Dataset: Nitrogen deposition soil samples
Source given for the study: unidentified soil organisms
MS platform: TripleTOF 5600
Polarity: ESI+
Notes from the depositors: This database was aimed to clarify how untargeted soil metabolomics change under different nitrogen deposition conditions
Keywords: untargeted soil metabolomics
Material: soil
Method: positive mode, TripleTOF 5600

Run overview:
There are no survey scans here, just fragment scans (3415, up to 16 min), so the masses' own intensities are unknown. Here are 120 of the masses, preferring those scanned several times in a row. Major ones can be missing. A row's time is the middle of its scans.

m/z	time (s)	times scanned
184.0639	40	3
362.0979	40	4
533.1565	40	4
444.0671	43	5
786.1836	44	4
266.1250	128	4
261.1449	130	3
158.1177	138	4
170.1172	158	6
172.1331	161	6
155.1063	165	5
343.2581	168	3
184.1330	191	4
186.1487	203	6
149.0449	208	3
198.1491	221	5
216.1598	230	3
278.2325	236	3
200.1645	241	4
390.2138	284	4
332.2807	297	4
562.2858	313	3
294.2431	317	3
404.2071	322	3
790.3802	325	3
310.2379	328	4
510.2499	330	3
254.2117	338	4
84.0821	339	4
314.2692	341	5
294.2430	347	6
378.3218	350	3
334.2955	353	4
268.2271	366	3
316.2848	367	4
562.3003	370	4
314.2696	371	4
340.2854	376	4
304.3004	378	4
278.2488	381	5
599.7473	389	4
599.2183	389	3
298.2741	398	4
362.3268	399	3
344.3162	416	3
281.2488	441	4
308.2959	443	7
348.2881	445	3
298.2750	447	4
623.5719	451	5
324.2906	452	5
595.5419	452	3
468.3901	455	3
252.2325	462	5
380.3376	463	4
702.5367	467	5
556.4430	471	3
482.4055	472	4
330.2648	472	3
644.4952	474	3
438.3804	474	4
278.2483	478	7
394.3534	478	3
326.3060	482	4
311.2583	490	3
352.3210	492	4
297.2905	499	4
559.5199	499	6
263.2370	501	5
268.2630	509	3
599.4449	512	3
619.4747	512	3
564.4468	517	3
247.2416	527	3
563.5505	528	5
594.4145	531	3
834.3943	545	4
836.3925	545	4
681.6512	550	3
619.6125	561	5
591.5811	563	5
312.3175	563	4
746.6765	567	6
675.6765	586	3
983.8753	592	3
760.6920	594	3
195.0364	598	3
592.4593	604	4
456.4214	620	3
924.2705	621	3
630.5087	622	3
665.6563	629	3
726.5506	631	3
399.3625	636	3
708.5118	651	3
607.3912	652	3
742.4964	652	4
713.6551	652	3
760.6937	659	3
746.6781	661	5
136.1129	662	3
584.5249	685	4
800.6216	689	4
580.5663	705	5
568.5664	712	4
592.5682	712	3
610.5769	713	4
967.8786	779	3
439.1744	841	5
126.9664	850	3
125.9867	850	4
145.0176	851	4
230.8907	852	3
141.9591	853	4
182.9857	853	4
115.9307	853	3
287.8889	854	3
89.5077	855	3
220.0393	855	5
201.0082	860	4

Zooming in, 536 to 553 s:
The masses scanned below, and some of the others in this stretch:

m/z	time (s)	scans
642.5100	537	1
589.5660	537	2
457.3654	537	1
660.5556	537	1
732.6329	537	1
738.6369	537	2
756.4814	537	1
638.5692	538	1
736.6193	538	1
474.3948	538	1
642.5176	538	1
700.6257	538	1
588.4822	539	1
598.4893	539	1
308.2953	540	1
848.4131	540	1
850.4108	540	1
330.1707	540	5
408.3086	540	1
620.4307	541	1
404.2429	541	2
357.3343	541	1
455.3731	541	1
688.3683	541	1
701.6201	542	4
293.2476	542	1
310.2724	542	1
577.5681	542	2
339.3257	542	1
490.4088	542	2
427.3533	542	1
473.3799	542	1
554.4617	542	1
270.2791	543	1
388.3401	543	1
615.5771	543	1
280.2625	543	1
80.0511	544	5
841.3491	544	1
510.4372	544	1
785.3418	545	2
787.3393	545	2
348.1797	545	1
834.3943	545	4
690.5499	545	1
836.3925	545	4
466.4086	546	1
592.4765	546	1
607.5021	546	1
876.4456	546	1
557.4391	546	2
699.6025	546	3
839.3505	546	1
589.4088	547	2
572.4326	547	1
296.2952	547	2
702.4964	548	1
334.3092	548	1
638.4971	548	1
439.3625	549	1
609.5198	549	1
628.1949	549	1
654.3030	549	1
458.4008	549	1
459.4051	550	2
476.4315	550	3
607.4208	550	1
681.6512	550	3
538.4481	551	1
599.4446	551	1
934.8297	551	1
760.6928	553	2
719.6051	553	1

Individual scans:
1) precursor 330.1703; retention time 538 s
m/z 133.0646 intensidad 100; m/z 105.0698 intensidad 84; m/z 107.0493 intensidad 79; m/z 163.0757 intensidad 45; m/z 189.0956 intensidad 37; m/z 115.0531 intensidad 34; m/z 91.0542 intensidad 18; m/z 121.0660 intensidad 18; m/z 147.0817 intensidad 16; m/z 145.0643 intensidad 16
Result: Tentatively c1cc(OCC2CO2)ccc1Cc1ccc(OCC2CO2)cc1 or a related isomer (C19H20O4, [M+NH4]+).
Annotated peaks:
163.0757 C10H11O2+
147.0817 C10H11O+
145.0643 C10H9O+
133.0646 C9H9O+
121.0660 C8H9O+
115.0531 C9H7+
107.0493 C7H7O+
105.0698 C8H9+
91.0542 C7H7+
Ranked candidates for C19H20O4 [M+NH4]+:
c1cc(OCC2CO2)ccc1Cc1ccc(OCC2CO2)cc1 30%
c1ccc(OCC2CO2)c(Cc2ccccc2OCC2CO2)c1 12%
c1ccc(OCC2CO2)c(Cc2ccc(OCC3CO3)cc2)c1 7%
something else 51%

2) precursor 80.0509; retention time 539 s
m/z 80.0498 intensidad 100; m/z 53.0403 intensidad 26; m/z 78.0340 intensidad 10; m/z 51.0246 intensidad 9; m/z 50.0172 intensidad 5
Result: Ion formula C5H6N+; adduct and structure open.

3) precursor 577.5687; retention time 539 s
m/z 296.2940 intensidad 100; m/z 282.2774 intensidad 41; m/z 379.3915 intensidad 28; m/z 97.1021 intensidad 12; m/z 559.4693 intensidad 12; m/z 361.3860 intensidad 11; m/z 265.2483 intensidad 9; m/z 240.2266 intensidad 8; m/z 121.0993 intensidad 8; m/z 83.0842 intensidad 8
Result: Ion formula probably C37H73N2O2+.
Annotated peaks:
379.3915 C26H51O+
361.3860 C26H49+
296.2940 C19H38NO+
282.2774 C18H36NO+
97.1021 C7H13+
83.0842 C6H11+

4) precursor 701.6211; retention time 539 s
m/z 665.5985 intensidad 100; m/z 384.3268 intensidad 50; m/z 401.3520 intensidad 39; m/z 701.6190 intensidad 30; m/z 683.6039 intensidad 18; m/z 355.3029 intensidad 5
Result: Tentatively CCCCCCC(O)CCCCCCCCCCC(=O)NCc1cccc(CNC(=O)CCCCCCCCCCC(O)CCCCCC)c1 or a related isomer (C44H80N2O4, [M+H]+).
Annotated peaks:
701.6190 precursor
665.5985 C44H77N2O2+
401.3520 C26H45N2O+
384.3268 C26H42NO+
355.3029 C25H39O+

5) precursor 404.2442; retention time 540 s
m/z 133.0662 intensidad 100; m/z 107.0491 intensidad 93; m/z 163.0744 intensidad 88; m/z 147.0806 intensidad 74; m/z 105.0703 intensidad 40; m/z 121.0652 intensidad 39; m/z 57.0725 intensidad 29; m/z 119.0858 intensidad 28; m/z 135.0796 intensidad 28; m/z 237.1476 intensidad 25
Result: C23H34NO5+; most likely C23H33NO5 as [M+H]+. No structure assigned.
Annotated peaks:
237.1476 C14H21O3+
163.0744 C10H11O2+
147.0806 C10H11O+
135.0796 C9H11O+
133.0662 C9H9O+
121.0652 C8H9O+
119.0858 C9H11+
107.0491 C7H7O+
105.0703 C8H9+

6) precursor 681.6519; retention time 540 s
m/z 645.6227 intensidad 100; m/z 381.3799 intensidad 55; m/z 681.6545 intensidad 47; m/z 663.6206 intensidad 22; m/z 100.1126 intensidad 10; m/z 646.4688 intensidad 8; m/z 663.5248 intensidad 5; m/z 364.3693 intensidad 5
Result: Ion formula C42H85N2O4+; adduct and structure open. This scan alone may not settle the call.

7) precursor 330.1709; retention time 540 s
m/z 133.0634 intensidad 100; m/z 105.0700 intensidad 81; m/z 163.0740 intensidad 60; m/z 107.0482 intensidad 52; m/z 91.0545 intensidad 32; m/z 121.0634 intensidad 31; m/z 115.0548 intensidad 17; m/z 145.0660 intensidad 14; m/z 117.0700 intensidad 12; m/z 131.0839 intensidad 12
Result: Ion formula C19H24NO4+; adduct and structure open.
Annotated peaks:
145.0660 C10H9O+
117.0700 C9H9+
115.0548 C9H7+
107.0482 C7H7O+
105.0700 C8H9+
91.0545 C7H7+

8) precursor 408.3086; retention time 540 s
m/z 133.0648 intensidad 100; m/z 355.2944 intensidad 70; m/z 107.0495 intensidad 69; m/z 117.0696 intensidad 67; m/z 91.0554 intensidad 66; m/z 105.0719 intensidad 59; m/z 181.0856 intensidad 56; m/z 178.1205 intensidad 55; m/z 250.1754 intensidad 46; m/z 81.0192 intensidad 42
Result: Fragments with one fitting formula: 91.0554 C7H7+.

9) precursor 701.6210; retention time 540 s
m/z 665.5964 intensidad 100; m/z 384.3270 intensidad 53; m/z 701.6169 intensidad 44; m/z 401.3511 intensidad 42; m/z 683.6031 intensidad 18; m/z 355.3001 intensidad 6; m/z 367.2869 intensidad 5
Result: Tentatively CCCCCCC(O)CCCCCCCCCCC(=O)NCc1cccc(CNC(=O)CCCCCCCCCCC(O)CCCCCC)c1 or a related isomer (C44H80N2O4, [M+H]+).
Annotated peaks:
701.6169 precursor
665.5964 C44H77N2O2+
384.3270 C26H42NO+
367.2869 C22H39O4+
355.3001 C25H39O+

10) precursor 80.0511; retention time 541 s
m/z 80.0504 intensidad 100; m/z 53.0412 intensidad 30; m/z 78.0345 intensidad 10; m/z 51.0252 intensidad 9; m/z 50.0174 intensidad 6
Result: Ion formula C5H6N+; adduct and structure open.

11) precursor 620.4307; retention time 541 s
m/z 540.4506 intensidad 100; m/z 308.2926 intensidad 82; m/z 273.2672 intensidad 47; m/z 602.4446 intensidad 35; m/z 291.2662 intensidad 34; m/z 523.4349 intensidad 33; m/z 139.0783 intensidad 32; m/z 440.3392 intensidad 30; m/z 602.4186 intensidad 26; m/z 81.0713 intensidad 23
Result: Losses from the precursor: H2O to 602.4186. Fragments with one fitting formula: 81.0713 C6H9+.

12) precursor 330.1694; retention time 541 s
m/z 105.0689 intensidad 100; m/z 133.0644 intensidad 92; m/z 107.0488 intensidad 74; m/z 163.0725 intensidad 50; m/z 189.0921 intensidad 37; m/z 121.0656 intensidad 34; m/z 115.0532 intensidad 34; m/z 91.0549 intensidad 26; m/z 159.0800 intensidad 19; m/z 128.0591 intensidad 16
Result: Tentatively c1cc(OCC2CO2)ccc1Cc1ccc(OCC2CO2)cc1 or a related isomer (C19H20O4, [M+NH4]+). Likely class: Benzene and substituted derivatives.
Annotated peaks:
189.0921 C12H13O2+
159.0800 C11H11O+
133.0644 C9H9O+
121.0656 C8H9O+
115.0532 C9H7+
107.0488 C7H7O+
105.0689 C8H9+
91.0549 C7H7+
Ranked candidates for C19H20O4 [M+NH4]+:
c1cc(OCC2CO2)ccc1Cc1ccc(OCC2CO2)cc1 30%
c1ccc(OCC2CO2)c(Cc2ccccc2OCC2CO2)c1 12%
c1ccc(OCC2CO2)c(Cc2ccc(OCC3CO3)cc2)c1 7%
something else 51%

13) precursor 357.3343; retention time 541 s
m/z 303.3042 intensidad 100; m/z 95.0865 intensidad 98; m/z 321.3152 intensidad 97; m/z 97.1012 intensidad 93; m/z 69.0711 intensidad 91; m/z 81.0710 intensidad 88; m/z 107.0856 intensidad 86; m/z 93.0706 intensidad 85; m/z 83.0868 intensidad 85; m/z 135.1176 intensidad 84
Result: C22H45O3+; most likely C22H44O3 as [M+H]+. No structure assigned. Likely class: Fatty Acyls.
Annotated peaks:
321.3152 C22H41O+
303.3042 C22H39+
135.1176 C10H15+
107.0856 C8H11+
97.1012 C7H13+
95.0865 C7H11+
93.0706 C7H9+
83.0868 C6H11+
81.0710 C6H9+
69.0711 C5H9+
Ranked candidates for C22H44O3 [M+H]+:
22-hydroxydocosanoate, O=C(O)CCCCCCCCCCCCCCCCCCCCCO 24%
something else 76%

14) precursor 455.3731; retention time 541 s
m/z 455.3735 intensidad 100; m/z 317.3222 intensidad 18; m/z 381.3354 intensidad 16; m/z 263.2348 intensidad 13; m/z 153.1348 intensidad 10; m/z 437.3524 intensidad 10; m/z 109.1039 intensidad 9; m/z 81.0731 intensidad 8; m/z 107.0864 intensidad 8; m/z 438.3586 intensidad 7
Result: Ion formula C27H51O5+; adduct and structure open. This ion alone may not settle the call.

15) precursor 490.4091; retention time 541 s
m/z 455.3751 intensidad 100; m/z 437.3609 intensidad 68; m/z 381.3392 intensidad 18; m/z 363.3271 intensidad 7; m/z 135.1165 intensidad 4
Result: A weak lead: MG 24:1;O2, C27H52O6, [M+NH4]+.
Annotated peaks:
455.3751 C27H51O5+
437.3609 C27H49O4+
381.3392 C24H45O3+
363.3271 C24H43O2+
135.1165 C10H15+

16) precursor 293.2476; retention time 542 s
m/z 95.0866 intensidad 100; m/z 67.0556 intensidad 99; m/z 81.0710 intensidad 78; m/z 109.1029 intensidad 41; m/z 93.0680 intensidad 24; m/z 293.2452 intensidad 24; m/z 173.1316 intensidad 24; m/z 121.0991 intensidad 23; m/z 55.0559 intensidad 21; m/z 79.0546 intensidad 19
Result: A weak lead: FA 18:3 methyl ester, C19H32O2, [M+H]+.
Annotated peaks:
293.2452 precursor
109.1029 C8H13+
95.0866 C7H11+
81.0710 C6H9+
79.0546 C6H7+
67.0556 C5H7+

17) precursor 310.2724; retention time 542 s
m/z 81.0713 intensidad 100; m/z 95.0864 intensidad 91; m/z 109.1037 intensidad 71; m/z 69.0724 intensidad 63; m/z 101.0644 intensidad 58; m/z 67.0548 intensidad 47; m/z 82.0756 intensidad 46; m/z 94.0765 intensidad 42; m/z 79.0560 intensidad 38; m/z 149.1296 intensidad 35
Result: Comes out with scan 16, and the two masses fit one molecule, C19H32O2, as [M+H]+ there and [M+NH4]+ here. So this ion is probably C19H36NO2+.
Annotated peaks:
95.0864 C7H11+
81.0713 C6H9+
67.0548 C5H7+

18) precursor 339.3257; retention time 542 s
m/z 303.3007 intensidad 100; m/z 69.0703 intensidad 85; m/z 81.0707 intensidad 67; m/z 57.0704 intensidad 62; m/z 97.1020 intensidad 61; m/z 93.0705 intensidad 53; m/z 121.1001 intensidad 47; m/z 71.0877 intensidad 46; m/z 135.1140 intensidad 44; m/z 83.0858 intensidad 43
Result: Comes out with scan 13, and the two masses fit one molecule, C22H44O3, as [M+H]+ there and [M+H-H2O]+ here. So this ion is probably C22H43O2+.
Annotated peaks:
121.1001 C9H13+
97.1020 C7H13+
93.0705 C7H9+
83.0858 C6H11+
81.0707 C6H9+
69.0703 C5H9+
57.0704 C4H9+

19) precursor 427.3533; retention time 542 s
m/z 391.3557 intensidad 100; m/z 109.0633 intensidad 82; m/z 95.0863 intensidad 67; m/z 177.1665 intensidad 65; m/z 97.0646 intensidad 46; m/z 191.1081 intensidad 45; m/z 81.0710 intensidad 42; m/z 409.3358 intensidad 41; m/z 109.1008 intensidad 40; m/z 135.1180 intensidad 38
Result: C29H47O2+; most likely C29H46O2 as [M+H]+. No structure assigned. This scan alone may not settle the call.
Annotated peaks:
191.1081 C12H15O2+
135.1180 C10H15+
109.1008 C8H13+
97.0646 C6H9O+
95.0863 C7H11+
81.0710 C6H9+

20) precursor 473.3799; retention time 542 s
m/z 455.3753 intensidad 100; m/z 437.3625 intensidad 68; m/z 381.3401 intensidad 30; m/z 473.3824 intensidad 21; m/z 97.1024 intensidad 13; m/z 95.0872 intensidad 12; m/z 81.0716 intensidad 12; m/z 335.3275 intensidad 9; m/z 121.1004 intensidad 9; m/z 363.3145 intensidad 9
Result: Comes out with scan 15, and the two masses fit one molecule, C27H52O6, as [M+NH4]+ there and [M+H]+ here. Likely the lipid MG 24:1;O2 (C27H52O6, [M+H]+).
Annotated peaks:
473.3824 precursor
455.3753 C27H51O5+
437.3625 C27H49O4+
381.3401 C24H45O3+
363.3145 C20H43O5+
121.1004 C9H13+
97.1024 C7H13+
95.0872 C7H11+
81.0716 C6H9+

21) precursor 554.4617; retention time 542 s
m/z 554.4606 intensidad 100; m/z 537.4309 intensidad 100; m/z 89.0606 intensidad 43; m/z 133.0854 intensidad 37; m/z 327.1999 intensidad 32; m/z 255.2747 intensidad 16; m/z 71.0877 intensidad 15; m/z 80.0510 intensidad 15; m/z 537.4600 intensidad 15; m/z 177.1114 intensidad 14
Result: Fragments with one fitting formula: 89.0606 C4H9O2+, 80.0510 C5H6N+.

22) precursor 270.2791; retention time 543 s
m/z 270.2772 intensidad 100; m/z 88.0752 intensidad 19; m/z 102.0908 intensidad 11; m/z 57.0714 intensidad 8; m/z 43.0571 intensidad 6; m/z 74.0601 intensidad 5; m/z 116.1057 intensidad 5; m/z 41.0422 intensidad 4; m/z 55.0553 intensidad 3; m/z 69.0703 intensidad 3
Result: Ion formula C17H36NO+; adduct and structure open.
Annotated peaks:
270.2772 precursor
102.0908 C5H12NO+
88.0752 C4H10NO+
74.0601 C3H8NO+
69.0703 C5H9+
57.0714 C4H9+
55.0553 C4H7+

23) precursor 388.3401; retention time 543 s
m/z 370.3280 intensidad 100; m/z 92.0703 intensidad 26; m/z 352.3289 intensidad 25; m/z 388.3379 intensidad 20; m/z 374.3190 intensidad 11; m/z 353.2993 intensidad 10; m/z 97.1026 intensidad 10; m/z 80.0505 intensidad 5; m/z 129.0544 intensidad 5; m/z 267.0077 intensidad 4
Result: Losses from the precursor: H2O to 370.3280. Fragments with one fitting formula: 97.1026 C7H13+, 92.0703 C3H10NO2+.

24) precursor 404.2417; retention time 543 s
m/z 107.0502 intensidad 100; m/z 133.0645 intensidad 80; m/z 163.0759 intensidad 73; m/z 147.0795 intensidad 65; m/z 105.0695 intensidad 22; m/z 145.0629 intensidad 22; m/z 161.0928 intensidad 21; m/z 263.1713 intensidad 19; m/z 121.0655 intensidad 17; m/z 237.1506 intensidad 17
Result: C23H34NO5+; most likely C23H33NO5 as [M+H]+. No structure assigned.
Annotated peaks:
237.1506 C14H21O3+
163.0759 C10H11O2+
147.0795 C10H11O+
133.0645 C9H9O+
121.0655 C8H9O+
107.0502 C7H7O+
105.0695 C8H9+

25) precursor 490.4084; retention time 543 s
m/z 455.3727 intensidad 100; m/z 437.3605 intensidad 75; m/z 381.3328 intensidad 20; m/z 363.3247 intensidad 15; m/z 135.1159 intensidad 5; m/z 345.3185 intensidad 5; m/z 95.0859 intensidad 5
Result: Elutes with scan 20, and together they fit one molecule, C27H52O6, as [M+H]+ there and [M+NH4]+ here. A weak lead: MG 24:1;O2, C27H52O6, [M+NH4]+.
Annotated peaks:
455.3727 C27H51O5+
437.3605 C27H49O4+
363.3247 C24H43O2+
345.3185 C24H41O+
135.1159 C10H15+
95.0859 C7H11+

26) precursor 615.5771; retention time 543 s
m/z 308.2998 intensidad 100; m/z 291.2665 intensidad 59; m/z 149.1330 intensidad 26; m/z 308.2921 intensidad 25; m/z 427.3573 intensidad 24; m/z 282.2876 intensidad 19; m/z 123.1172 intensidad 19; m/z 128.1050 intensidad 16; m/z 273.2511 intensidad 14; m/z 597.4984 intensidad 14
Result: Fragments with one fitting formula: 149.1330 C11H17+, 123.1172 C9H15+.

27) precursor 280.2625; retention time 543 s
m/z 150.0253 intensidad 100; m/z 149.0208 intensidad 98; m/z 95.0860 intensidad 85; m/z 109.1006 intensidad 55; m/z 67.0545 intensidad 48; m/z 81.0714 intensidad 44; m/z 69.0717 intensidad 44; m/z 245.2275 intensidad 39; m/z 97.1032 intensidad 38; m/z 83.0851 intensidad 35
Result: Ion formula C18H34NO+; adduct and structure open.

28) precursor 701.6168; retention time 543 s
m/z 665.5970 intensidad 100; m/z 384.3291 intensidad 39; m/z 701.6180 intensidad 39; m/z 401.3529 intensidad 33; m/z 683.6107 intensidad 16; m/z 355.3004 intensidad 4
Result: Tentatively CCCCCCC(O)CCCCCCCCCCC(=O)NCc1cccc(CNC(=O)CCCCCCCCCCC(O)CCCCCC)c1 or a related isomer (C44H80N2O4, [M+H]+).
Annotated peaks:
701.6180 precursor
683.6107 C44H79N2O3+
665.5970 C44H77N2O2+
401.3529 C26H45N2O+
384.3291 C26H42NO+
355.3004 C25H39O+

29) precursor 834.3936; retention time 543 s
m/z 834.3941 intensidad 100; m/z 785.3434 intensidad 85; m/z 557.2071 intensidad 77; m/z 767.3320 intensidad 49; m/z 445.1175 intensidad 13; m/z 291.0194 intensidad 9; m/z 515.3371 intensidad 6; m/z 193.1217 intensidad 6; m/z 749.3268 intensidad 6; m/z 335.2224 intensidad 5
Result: Ion formula probably C41H66Cl2NO12+.
Annotated peaks:
834.3941 precursor
785.3434 C40H59Cl2O11+
767.3320 C40H57Cl2O10+
749.3268 C40H55Cl2O9+
557.2071 C28H39Cl2O7+
335.2224 C20H31O4+
193.1217 C12H17O2+
Ranked candidates for C41H62Cl2O12 [M+NH4]+:
COC1CC(CC2OC(C(C)C(=O)O)C(C)CC2C)OC2(OC(C)(C3CCC(C)(C(O)C(OC)C(C)OC(=O)c4c(C)c(Cl)cc(Cl)c4O)O3)CC2C)C1C 20%
something else 80%

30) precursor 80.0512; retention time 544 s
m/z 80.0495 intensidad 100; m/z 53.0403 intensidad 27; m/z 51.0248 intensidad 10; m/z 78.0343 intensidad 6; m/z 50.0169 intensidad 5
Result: Ion formula C5H6N+; adduct and structure open.

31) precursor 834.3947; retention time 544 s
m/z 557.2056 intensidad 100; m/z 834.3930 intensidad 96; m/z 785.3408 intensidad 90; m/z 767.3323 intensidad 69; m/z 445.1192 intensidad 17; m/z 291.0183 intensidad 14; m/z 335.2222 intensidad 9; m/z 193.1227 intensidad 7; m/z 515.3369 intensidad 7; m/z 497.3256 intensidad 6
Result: Ion formula probably C41H66Cl2NO12+.
Annotated peaks:
834.3930 precursor
785.3408 C40H59Cl2O11+
767.3323 C40H57Cl2O10+
557.2056 C28H39Cl2O7+
335.2222 C20H31O4+
291.0183 C12H13Cl2O4+
193.1227 C12H17O2+
Ranked candidates for C41H62Cl2O12 [M+NH4]+:
COC1CC(CC2OC(C(C)C(=O)O)C(C)CC2C)OC2(OC(C)(C3CCC(C)(C(O)C(OC)C(C)OC(=O)c4c(C)c(Cl)cc(Cl)c4O)O3)CC2C)C1C 20%
something else 80%

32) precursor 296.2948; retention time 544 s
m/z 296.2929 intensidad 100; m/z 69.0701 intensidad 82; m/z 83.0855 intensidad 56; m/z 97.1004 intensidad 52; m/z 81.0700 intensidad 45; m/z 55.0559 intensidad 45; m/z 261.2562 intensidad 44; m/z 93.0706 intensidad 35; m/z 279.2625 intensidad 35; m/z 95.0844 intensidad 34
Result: Ion formula C19H38NO+; adduct and structure open.
Annotated peaks:
296.2929 precursor
261.2562 C19H33+
97.1004 C7H13+
95.0844 C7H11+
93.0706 C7H9+
83.0855 C6H11+
81.0700 C6H9+
69.0701 C5H9+
55.0559 C4H7+

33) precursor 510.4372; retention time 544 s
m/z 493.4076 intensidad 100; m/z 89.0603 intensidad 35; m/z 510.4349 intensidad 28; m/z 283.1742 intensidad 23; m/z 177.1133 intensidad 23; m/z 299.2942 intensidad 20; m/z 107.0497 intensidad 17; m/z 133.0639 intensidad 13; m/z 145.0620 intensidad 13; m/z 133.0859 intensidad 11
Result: Ion formula probably C27H60NO7+.
Annotated peaks:
510.4349 precursor
493.4076 C27H57O7+
283.1742 C12H27O7+
133.0639 C9H9O+
107.0497 C7H7O+

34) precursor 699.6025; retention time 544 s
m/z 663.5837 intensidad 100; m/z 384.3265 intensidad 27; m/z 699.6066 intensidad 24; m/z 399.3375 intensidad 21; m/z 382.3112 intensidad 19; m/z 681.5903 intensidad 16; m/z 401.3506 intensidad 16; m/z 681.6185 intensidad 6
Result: Ion formula probably C44H79N2O4+. This ion alone may not settle the call.
Annotated peaks:
699.6066 precursor
681.5903 C44H77N2O3+
663.5837 C44H75N2O2+
399.3375 C26H43N2O+
384.3265 C26H42NO+
382.3112 C26H40NO+

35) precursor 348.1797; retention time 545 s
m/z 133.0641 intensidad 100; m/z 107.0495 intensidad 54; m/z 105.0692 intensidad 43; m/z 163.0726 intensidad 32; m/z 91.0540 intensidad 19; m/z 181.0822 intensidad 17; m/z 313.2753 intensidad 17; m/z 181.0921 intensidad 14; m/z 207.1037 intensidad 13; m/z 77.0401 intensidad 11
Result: C19H26NO5+; most likely C19H22O5 as [M+NH4]+. No structure assigned.
Annotated peaks:
207.1037 C12H15O3+
133.0641 C9H9O+
107.0495 C7H7O+
105.0692 C8H9+
91.0540 C7H7+
77.0401 C6H5+
Ranked candidates for C19H22O5 [M+NH4]+:
OCC(O)COc1ccc(Cc2ccc(OCC3CO3)cc2)cc1 18%
OCC(O)COc1ccccc1Cc1ccccc1OCC1CO1 6%
OCC(O)COc1ccccc1Cc1ccc(OCC2CO2)cc1 5%
something else 71%

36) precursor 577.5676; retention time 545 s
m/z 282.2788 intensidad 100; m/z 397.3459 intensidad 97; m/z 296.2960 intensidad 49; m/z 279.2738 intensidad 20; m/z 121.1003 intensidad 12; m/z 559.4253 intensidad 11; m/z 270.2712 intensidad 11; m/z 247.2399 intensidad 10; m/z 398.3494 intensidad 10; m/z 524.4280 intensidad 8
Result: Unassigned.

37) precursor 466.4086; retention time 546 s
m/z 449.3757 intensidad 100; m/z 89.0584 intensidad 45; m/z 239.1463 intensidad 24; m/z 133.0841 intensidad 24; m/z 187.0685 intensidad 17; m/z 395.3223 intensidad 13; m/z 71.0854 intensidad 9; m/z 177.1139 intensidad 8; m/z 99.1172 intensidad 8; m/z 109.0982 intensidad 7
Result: Ion formula probably C25H56NO6+. This scan alone may not settle the call.

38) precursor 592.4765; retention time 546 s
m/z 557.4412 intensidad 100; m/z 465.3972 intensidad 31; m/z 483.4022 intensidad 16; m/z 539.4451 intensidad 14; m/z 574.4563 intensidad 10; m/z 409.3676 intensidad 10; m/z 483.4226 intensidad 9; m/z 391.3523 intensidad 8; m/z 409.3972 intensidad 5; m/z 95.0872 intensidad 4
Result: C32H66NO8+; most likely C32H62O8 as [M+NH4]+. No structure assigned. Likely class: Glycerolipids.
Annotated peaks:
557.4412 C32H61O7+
483.4022 C29H55O5+
465.3972 C29H53O4+
95.0872 C7H11+
Ranked candidates for C32H62O8 [M+NH4]+:
bis[(2S)-2,3-dihydroxypropyl] hexacosanedioate, O=C(CCCCCCCCCCCCCCCCCCCCCCCCC(=O)OCC(O)CO)OCC(O)CO 51%
O=C(CCCCCCCCCCCCCCCCCCCCCCCCC(=O)OC(CO)CO)OC(CO)CO (in silico) 3%
something else 46%

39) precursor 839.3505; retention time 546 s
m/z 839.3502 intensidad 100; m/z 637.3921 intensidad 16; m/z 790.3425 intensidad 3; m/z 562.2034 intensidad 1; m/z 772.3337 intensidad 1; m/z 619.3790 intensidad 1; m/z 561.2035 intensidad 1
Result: C41H62Cl2NaO12+; most likely C41H62Cl2O12 as [M+Na]+. No structure assigned.
Ranked candidates for C41H62Cl2O12 [M+Na]+:
COC1CC(CC2OC(C(C)C(=O)O)C(C)CC2C)OC2(OC(C)(C3CCC(C)(C(O)C(OC)C(C)OC(=O)c4c(C)c(Cl)cc(Cl)c4O)O3)CC2C)C1C 49%
something else 51%

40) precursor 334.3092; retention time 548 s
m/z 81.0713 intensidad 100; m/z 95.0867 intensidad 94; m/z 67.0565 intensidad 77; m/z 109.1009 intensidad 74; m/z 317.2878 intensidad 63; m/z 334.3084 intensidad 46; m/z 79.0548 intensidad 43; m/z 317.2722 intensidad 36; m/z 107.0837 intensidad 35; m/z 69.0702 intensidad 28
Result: Ion formula C22H40NO+; adduct and structure open.
Annotated peaks:
334.3084 precursor
109.1009 C8H13+
95.0867 C7H11+
81.0713 C6H9+
79.0548 C6H7+
69.0702 C5H9+

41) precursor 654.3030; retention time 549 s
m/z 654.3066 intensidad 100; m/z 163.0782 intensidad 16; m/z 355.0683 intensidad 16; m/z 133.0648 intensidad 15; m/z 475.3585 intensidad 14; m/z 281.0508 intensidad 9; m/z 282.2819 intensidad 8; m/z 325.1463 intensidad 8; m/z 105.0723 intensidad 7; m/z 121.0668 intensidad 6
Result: No confident match or formula.

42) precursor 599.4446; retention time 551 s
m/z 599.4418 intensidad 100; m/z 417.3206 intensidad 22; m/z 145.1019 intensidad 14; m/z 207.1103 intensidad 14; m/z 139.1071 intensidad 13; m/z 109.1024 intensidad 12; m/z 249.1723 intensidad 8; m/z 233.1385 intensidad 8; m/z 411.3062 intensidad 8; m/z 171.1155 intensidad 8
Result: Fragments with one fitting formula: 145.1019 C11H13+, 109.1024 C8H13+.

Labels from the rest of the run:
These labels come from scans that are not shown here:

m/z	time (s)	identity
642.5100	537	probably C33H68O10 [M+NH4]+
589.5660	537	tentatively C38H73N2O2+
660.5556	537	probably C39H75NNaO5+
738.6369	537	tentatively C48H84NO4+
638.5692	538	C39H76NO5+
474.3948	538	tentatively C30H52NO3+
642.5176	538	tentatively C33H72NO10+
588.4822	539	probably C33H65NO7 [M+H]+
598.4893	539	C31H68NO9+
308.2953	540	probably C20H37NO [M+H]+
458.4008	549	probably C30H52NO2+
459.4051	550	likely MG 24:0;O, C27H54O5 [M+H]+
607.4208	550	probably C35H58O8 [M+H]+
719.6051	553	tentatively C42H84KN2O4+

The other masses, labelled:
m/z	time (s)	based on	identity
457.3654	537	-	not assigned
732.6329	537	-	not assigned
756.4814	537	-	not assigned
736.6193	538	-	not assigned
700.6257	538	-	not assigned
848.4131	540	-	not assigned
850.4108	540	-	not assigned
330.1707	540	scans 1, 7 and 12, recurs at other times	tentatively c1cc(OCC2CO2)ccc1Cc1ccc(OCC2CO2)cc1 or an isomer, C19H20O4 [M+NH4]+, usually a lab contaminant (perhaps background, or a peak's tail)
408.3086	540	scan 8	not assigned
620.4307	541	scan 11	not assigned
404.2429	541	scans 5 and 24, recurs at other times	probably C23H33NO5 [M+H]+ (perhaps background, or a peak's tail)
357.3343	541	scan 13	probably C22H44O3 [M+H]+
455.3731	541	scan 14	probably C27H51O5+
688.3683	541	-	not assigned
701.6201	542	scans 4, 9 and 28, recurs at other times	tentatively CCCCCCC(O)CCCCCCCCCCC(=O)NCc1cccc(CNC(=O)CCCCCCCCCCC(O)CCCCCC)c1 or an isomer, C44H80N2O4 [M+H]+, usually a lab contaminant (perhaps background, or a peak's tail)
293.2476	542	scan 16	tentatively FA 18:3 methyl ester, C19H32O2 [M+H]+
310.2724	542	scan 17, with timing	probably [M+NH4]+ of the molecule that gives 293.2476 (tentatively FA 18:3 methyl ester)
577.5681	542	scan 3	tentatively C37H73N2O2+
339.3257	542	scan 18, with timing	probably [M+H-H2O]+ of the molecule that gives 357.3343 (C22H44O3)
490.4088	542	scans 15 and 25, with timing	probably [M+NH4]+ of the molecule that gives 473.3799 (likely MG 24:1;O2)
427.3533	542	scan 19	probably C29H46O2 [M+H]+
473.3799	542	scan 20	likely MG 24:1;O2, C27H52O6 [M+H]+
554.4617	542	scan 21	not assigned
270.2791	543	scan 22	C17H36NO+
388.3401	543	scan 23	not assigned
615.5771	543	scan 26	not assigned
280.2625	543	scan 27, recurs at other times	probably C18H34NO+ (perhaps background, or a peak's tail)
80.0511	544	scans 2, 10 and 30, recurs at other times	probably C5H6N+ (perhaps background, or a peak's tail)
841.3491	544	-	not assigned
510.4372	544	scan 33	tentatively C27H60NO7+
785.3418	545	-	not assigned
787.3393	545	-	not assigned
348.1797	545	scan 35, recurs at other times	probably C19H22O5 [M+NH4]+ (perhaps background, or a peak's tail)
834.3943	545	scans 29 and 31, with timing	probably [M+NH4]+ of the molecule that gives 839.3505 (C41H62Cl2O12)
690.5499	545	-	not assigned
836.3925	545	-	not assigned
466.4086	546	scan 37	tentatively C25H56NO6+
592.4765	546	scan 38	probably C32H62O8 [M+NH4]+
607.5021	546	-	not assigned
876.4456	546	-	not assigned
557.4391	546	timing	probably [M+H-H2O]+ of the molecule that gives 592.4765 (C32H62O8)
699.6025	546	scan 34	tentatively C44H79N2O4+
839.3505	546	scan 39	probably C41H62Cl2O12 [M+Na]+
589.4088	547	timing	probably [M+H-H2O]+ of the molecule that gives 607.4208 (C35H58O8)
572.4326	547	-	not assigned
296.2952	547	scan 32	C19H38NO+
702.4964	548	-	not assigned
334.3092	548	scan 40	C22H40NO+
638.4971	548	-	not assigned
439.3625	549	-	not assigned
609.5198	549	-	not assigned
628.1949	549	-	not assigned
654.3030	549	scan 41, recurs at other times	not assigned (perhaps background, or a peak's tail)
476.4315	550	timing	probably [M+NH4]+ of the molecule that gives 459.4051 (likely MG 24:0;O)
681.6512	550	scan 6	probably C42H85N2O4+
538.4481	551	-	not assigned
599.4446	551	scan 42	not assigned
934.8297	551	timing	probably [2M+NH4]+ of the molecule that gives 459.4051 (likely MG 24:0;O)
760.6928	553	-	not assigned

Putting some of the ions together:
- At 541 s, 2 masses probably come from one molecule, C22H44O3: 357.3343 [M+H]+ and 339.3257 [M+H-H2O]+.
- At 542 s, 2 masses probably come from one molecule, tentatively FA 18:3 methyl ester (C19H32O2): 293.2476 [M+H]+ and 310.2724 [M+NH4]+.
- At 542 s, 2 masses probably come from one molecule, likely MG 24:1;O2 (C27H52O6): 473.3799 [M+H]+ and 490.4088 [M+NH4]+.
- At 546 s, 2 masses probably come from one molecule, C32H62O8: 592.4765 [M+NH4]+ and 557.4391 [M+H-H2O]+.
- At 546 s, 2 masses probably come from one molecule, C41H62Cl2O12: 839.3505 [M+Na]+ and 834.3943 [M+NH4]+.
- At 550 s, 3 masses probably come from one molecule, likely MG 24:0;O (C27H54O5): 459.4051 [M+H]+, 476.4315 [M+NH4]+ and 934.8297 [2M+NH4]+.
- At 550 s, 2 masses probably come from one molecule, C35H58O8: 607.4208 [M+H]+ and 589.4088 [M+H-H2O]+.